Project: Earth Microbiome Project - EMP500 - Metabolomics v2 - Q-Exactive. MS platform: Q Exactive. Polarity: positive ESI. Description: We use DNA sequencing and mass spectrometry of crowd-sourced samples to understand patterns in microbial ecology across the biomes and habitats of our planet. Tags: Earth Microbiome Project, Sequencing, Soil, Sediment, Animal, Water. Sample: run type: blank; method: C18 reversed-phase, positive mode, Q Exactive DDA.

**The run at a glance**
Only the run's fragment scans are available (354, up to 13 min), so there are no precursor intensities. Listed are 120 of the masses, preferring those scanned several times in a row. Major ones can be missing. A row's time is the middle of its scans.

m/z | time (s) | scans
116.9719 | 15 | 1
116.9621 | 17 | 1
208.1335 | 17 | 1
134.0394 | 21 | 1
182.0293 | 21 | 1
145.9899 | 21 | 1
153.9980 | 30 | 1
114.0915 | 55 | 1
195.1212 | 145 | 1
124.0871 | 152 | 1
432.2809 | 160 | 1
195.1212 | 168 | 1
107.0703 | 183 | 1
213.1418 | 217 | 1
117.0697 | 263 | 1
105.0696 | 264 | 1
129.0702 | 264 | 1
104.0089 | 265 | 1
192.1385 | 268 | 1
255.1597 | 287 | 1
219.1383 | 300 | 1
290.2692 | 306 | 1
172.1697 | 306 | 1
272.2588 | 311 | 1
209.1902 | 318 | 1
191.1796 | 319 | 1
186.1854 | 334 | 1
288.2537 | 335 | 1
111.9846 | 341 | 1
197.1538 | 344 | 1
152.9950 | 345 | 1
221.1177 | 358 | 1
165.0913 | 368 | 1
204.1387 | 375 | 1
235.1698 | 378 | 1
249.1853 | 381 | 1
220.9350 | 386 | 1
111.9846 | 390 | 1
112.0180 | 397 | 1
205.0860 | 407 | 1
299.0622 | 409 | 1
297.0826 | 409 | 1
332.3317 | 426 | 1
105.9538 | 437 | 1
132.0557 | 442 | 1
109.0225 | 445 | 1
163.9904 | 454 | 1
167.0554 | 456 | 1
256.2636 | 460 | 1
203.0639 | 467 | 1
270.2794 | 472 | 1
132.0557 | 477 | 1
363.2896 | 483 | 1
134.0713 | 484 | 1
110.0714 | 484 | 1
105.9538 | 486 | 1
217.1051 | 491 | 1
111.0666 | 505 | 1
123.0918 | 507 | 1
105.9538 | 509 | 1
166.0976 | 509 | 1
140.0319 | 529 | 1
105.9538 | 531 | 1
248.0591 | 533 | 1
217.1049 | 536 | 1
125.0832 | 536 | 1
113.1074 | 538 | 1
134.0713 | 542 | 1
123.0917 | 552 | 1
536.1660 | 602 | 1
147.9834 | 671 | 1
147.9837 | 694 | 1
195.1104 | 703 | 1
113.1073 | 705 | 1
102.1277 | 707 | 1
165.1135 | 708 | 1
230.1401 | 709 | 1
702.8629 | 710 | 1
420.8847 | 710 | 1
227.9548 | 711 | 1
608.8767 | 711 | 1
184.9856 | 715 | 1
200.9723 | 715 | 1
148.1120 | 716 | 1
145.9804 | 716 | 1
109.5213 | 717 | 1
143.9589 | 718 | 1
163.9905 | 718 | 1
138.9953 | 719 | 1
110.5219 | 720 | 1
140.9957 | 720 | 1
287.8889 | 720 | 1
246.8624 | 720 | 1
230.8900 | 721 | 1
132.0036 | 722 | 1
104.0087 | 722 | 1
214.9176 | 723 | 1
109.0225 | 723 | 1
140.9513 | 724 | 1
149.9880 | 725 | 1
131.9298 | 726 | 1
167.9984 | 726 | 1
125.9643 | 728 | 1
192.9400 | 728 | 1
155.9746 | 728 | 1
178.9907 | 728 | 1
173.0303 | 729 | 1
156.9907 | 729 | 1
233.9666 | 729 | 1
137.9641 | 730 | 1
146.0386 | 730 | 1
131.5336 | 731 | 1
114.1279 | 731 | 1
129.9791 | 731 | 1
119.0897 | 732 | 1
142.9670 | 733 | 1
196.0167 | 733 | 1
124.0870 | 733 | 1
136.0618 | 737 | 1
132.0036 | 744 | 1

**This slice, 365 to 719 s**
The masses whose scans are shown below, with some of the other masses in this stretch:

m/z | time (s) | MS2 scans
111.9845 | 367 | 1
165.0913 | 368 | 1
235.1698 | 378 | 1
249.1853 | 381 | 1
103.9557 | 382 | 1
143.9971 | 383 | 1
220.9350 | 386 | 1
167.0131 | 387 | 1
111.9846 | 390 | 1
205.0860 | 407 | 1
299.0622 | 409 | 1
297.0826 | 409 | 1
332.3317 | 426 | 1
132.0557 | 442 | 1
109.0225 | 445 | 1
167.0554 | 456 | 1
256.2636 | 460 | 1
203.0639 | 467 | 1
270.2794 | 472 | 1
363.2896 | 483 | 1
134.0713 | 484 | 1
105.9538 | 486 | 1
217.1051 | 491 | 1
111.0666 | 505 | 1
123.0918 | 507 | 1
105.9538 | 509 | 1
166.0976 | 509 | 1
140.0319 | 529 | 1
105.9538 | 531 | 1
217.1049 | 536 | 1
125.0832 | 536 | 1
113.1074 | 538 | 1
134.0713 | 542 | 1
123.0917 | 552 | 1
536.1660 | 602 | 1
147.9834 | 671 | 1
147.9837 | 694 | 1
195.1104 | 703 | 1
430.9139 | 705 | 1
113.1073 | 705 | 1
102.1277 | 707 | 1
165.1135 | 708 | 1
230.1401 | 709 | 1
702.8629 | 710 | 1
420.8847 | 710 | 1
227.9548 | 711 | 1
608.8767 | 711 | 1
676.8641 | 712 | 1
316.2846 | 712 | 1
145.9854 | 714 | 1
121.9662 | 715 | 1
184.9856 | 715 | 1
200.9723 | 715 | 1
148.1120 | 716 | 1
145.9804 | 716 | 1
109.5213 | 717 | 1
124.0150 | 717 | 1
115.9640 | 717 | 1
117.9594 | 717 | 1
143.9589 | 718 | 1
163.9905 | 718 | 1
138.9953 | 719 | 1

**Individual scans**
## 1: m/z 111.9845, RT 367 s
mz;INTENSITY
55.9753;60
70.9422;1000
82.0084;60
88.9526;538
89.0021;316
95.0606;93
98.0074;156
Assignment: Likely inorganic or metal-containing ion.

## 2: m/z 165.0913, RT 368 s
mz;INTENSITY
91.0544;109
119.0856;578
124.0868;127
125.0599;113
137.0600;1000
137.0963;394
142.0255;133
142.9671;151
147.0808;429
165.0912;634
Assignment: Ion C10H13O2+, likely [M+H]+ of C10H12O2; structure open.
Fragment ions:
  91.0544 C7H7+ (loss of C3H6O2)
  119.0856 C9H11+ (loss of CH2O2)
  125.0599 C7H9O2+ (loss of C3H4)
  137.0600 C8H9O2+ (loss of C2H4)
  137.0963 C9H13O+ (loss of CO)
  147.0808 C10H11O+ (loss of H2O)
  165.0912 C10H13O2+ precursor
Structure candidates for C10H12O2 [M+H]+, most likely first:
  Thymoquinone, CC1=CC(=O)C(C(C)C)=CC1=O, p=26%
  3-methyl-6-propan-2-ylcyclohexa-3,5-diene-1,2-dione, CC1=CC=C(C(C)C)C(=O)C1=O, p=9%
  2-methyl-6-propan-2-ylcyclohexa-2,5-diene-1,4-dione, CC1=CC(=O)C=C(C(C)C)C1=O, p=7%
  2-ethylidene-4-propan-2-ylcyclopent-4-ene-1,3-dione, CC=C1C(=O)C=C(C(C)C)C1=O, p=5%
  2,6-dimethyl-2,3-dihydro-1-benzofuran-4-ol, Cc1cc(O)c2c(c1)OC(C)C2, p=4%
  not listed, p=49%

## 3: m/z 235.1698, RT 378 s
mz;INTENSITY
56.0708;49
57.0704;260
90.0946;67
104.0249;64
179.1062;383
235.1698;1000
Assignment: Ion C15H23O2+, likely [M+H]+ of C15H22O2; structure open.
Fragment ions:
  57.0704 C4H9+
  104.0249 C7H4O+•
  179.1062 C11H15O2+ (loss of C4H8)
  235.1698 C15H23O2+ precursor
Structure candidates for C15H22O2 [M+H]+, most likely first:
  3,5-Ditert-butyl-4-hydroxybenzaldehyde, CC(C)(C)c1cc(C=O)cc(C(C)(C)C)c1O, p=37%
  3,5-Di-tert-butylsalicylaldehyde, CC(C)(C)c1cc(C=O)c(O)c(C(C)(C)C)c1, p=5%
  not listed, p=58%

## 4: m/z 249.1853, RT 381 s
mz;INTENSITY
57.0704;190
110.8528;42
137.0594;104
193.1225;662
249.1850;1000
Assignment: [M+H]+ of C16H24O2, probably 3',5'-Bis(tert-butyl)-4'-hydroxyacetophenone, CC(=O)c1cc(C(C)(C)C)c(O)c(C(C)(C)C)c1.
Fragment ions:
  57.0704 C4H9+
  137.0594 C8H9O2+
  193.1225 C12H17O2+ (loss of C4H8)
  249.1850 C16H25O2+ precursor
Structure candidates for C16H24O2 [M+H]+, most likely first:
  3',5'-Bis(tert-butyl)-4'-hydroxyacetophenone, CC(=O)c1cc(C(C)(C)C)c(O)c(C(C)(C)C)c1, p=76%
  1-(3,5-ditert-butyl-2-hydroxyphenyl)ethanone, CC(=O)c1cc(C(C)(C)C)cc(C(C)(C)C)c1O, p=3%
  7-tert-butyl-2,2,8-trimethyl-3,4-dihydrochromen-6-ol, Cc1c2c(cc(O)c1C(C)(C)C)CCC(C)(C)O2, p=3%
  not listed, p=18%

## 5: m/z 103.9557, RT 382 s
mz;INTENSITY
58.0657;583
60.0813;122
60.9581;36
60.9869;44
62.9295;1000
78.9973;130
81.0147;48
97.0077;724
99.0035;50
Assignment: Not annotated.

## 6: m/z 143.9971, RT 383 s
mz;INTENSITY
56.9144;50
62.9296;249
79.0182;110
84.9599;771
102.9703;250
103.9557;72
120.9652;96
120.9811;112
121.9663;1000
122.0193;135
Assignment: Likely inorganic or metal-containing ion.

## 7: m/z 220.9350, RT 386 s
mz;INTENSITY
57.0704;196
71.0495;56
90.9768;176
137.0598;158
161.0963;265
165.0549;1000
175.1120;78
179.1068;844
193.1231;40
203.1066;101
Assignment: Unknown.

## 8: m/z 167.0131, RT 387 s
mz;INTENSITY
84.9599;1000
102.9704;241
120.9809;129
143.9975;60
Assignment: Likely inorganic or metal-containing ion.

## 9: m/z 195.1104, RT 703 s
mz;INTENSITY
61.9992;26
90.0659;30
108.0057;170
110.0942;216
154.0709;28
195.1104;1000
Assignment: Ion C8H16N2NaO2+, likely [M+Na]+ of C8H16N2O2; structure open. Class: Carboxylic acids and derivatives.
Fragment ions:
  61.9992 C2HNNa+
  108.0057 C3H3NNaO2+ (loss of C5H13N)
  110.0942 C5H13NNa+ (loss of C3H3NO2)
  195.1104 C8H16N2NaO2+ precursor
Structure candidates for C8H16N2O2 [M+Na]+, most likely first:
  1,3-dihydroxy-7a-methyl-2,3a,4,5,6,7-hexahydrobenzimidazole, CC12CCCCC1N(O)CN2O, p=10%
  not listed, p=90%

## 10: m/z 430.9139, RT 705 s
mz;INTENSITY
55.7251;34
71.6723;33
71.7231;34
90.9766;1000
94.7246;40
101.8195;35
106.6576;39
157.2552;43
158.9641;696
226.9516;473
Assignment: Likely salt cluster ion.

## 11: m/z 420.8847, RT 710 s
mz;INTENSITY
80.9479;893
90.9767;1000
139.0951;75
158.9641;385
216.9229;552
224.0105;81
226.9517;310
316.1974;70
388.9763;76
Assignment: Likely inorganic or metal-containing ion.

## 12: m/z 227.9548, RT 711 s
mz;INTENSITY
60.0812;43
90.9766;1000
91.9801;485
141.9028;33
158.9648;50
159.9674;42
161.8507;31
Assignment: Likely inorganic or metal-containing ion.

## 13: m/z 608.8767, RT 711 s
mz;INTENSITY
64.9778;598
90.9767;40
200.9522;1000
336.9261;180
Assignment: Likely inorganic or metal-containing ion.

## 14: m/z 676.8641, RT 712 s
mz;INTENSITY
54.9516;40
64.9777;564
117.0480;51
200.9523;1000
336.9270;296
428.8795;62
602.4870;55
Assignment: Likely inorganic or metal-containing ion.

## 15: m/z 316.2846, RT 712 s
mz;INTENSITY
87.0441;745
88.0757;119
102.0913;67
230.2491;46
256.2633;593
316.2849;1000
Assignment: Ion C18H38NO3+, likely [M+H]+ of C18H37NO3; structure open.
Fragment ions:
  87.0441 C4H7O2+
  88.0757 C4H10NO+
  102.0913 C5H12NO+
  256.2633 C16H34NO+ (loss of C2H4O2)
  316.2849 C18H38NO3+ precursor
Structure candidates for C18H37NO3 [M+H]+, most likely first:
  2-[dodecyl(2-hydroxyethyl)amino]ethyl acetate, CCCCCCCCCCCCN(CCO)CCOC(C)=O, p=57%
  not listed, p=43%

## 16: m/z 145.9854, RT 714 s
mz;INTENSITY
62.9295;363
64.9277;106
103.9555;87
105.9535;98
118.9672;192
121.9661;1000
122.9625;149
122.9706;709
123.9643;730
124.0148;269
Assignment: Likely inorganic or metal-containing ion.

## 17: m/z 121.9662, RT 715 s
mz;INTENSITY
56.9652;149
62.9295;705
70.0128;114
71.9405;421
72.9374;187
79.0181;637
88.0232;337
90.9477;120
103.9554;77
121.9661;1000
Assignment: Likely inorganic or metal-containing ion.

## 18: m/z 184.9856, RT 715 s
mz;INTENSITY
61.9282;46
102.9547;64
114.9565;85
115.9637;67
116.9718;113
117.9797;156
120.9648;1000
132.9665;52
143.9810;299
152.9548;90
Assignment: Likely inorganic or metal-containing ion.

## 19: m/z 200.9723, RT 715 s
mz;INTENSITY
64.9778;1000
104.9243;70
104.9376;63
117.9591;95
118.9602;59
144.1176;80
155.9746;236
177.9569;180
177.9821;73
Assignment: Likely inorganic or metal-containing ion. A better scan would help confirm this.

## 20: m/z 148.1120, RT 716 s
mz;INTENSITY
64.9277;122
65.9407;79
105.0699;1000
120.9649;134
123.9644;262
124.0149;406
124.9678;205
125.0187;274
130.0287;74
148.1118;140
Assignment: Ion formula C10H14N+; adduct and structure open. A better scan would help confirm this.

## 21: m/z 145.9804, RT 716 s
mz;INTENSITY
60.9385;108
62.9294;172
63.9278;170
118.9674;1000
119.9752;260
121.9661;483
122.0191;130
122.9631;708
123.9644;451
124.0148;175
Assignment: Likely inorganic or metal-containing ion.

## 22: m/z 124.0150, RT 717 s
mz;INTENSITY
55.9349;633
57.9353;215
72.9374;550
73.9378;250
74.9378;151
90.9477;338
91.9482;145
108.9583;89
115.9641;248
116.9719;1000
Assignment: Likely inorganic or metal-containing ion.

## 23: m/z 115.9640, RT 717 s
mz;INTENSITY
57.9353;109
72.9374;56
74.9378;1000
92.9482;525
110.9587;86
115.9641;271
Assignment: Likely inorganic or metal-containing ion.

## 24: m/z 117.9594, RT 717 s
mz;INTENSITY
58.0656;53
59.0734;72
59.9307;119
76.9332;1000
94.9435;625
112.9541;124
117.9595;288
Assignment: Likely inorganic or metal-containing ion.

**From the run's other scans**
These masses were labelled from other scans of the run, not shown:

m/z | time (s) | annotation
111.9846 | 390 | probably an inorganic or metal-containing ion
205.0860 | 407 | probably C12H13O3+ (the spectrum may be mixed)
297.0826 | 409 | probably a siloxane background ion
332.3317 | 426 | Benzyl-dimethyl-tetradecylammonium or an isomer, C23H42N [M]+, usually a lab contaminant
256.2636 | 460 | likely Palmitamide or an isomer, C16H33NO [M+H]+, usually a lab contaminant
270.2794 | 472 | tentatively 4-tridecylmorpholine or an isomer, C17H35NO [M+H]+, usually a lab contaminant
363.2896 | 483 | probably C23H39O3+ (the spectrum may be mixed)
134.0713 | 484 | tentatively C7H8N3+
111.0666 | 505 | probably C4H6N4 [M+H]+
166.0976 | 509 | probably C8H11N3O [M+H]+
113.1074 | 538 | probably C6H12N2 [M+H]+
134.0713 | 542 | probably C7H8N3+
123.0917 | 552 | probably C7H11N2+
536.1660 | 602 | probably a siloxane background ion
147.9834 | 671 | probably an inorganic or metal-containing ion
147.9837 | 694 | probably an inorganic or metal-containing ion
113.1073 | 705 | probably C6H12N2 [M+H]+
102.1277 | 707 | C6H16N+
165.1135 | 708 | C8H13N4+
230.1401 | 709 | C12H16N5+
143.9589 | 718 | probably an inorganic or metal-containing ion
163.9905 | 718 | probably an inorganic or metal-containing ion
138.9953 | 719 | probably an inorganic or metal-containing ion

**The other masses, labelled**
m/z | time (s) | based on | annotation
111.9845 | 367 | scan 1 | probably an inorganic or metal-containing ion
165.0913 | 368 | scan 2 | probably C10H12O2 [M+H]+
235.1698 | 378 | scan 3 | probably C15H22O2 [M+H]+
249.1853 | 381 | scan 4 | likely 3',5'-Bis(tert-butyl)-4'-hydroxyacetophenone, C16H24O2 [M+H]+, usually a lab contaminant
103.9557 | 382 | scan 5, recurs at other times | unknown (perhaps background, or a peak's tail)
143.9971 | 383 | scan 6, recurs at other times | probably an inorganic or metal-containing ion (perhaps background, or a peak's tail)
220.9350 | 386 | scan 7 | unknown
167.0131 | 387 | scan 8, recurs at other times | probably an inorganic or metal-containing ion (perhaps background, or a peak's tail)
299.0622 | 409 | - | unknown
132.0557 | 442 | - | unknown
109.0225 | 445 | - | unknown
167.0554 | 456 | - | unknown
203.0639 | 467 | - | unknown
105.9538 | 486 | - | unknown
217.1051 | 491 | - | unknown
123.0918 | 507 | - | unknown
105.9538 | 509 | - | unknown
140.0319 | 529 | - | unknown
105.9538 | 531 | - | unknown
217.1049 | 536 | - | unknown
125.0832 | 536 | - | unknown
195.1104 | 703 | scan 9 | probably C8H16N2O2 [M+Na]+
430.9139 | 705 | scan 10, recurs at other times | probably a salt cluster ion (perhaps background, or a peak's tail)
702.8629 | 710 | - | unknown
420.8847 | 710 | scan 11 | probably an inorganic or metal-containing ion
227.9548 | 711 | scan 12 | probably an inorganic or metal-containing ion
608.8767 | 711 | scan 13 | probably an inorganic or metal-containing ion
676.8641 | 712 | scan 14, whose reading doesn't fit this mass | unknown
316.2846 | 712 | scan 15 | probably C18H37NO3 [M+H]+
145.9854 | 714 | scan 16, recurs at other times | probably an inorganic or metal-containing ion (perhaps background, or a peak's tail)
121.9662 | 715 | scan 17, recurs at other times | probably an inorganic or metal-containing ion (perhaps background, or a peak's tail)
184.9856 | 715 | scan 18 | probably an inorganic or metal-containing ion
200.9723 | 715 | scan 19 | probably an inorganic or metal-containing ion
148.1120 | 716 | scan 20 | probably C10H14N+
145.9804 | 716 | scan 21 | probably an inorganic or metal-containing ion
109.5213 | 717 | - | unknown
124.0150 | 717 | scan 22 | probably an inorganic or metal-containing ion
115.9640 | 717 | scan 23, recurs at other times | probably an inorganic or metal-containing ion (perhaps background, or a peak's tail)
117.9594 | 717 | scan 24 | probably an inorganic or metal-containing ion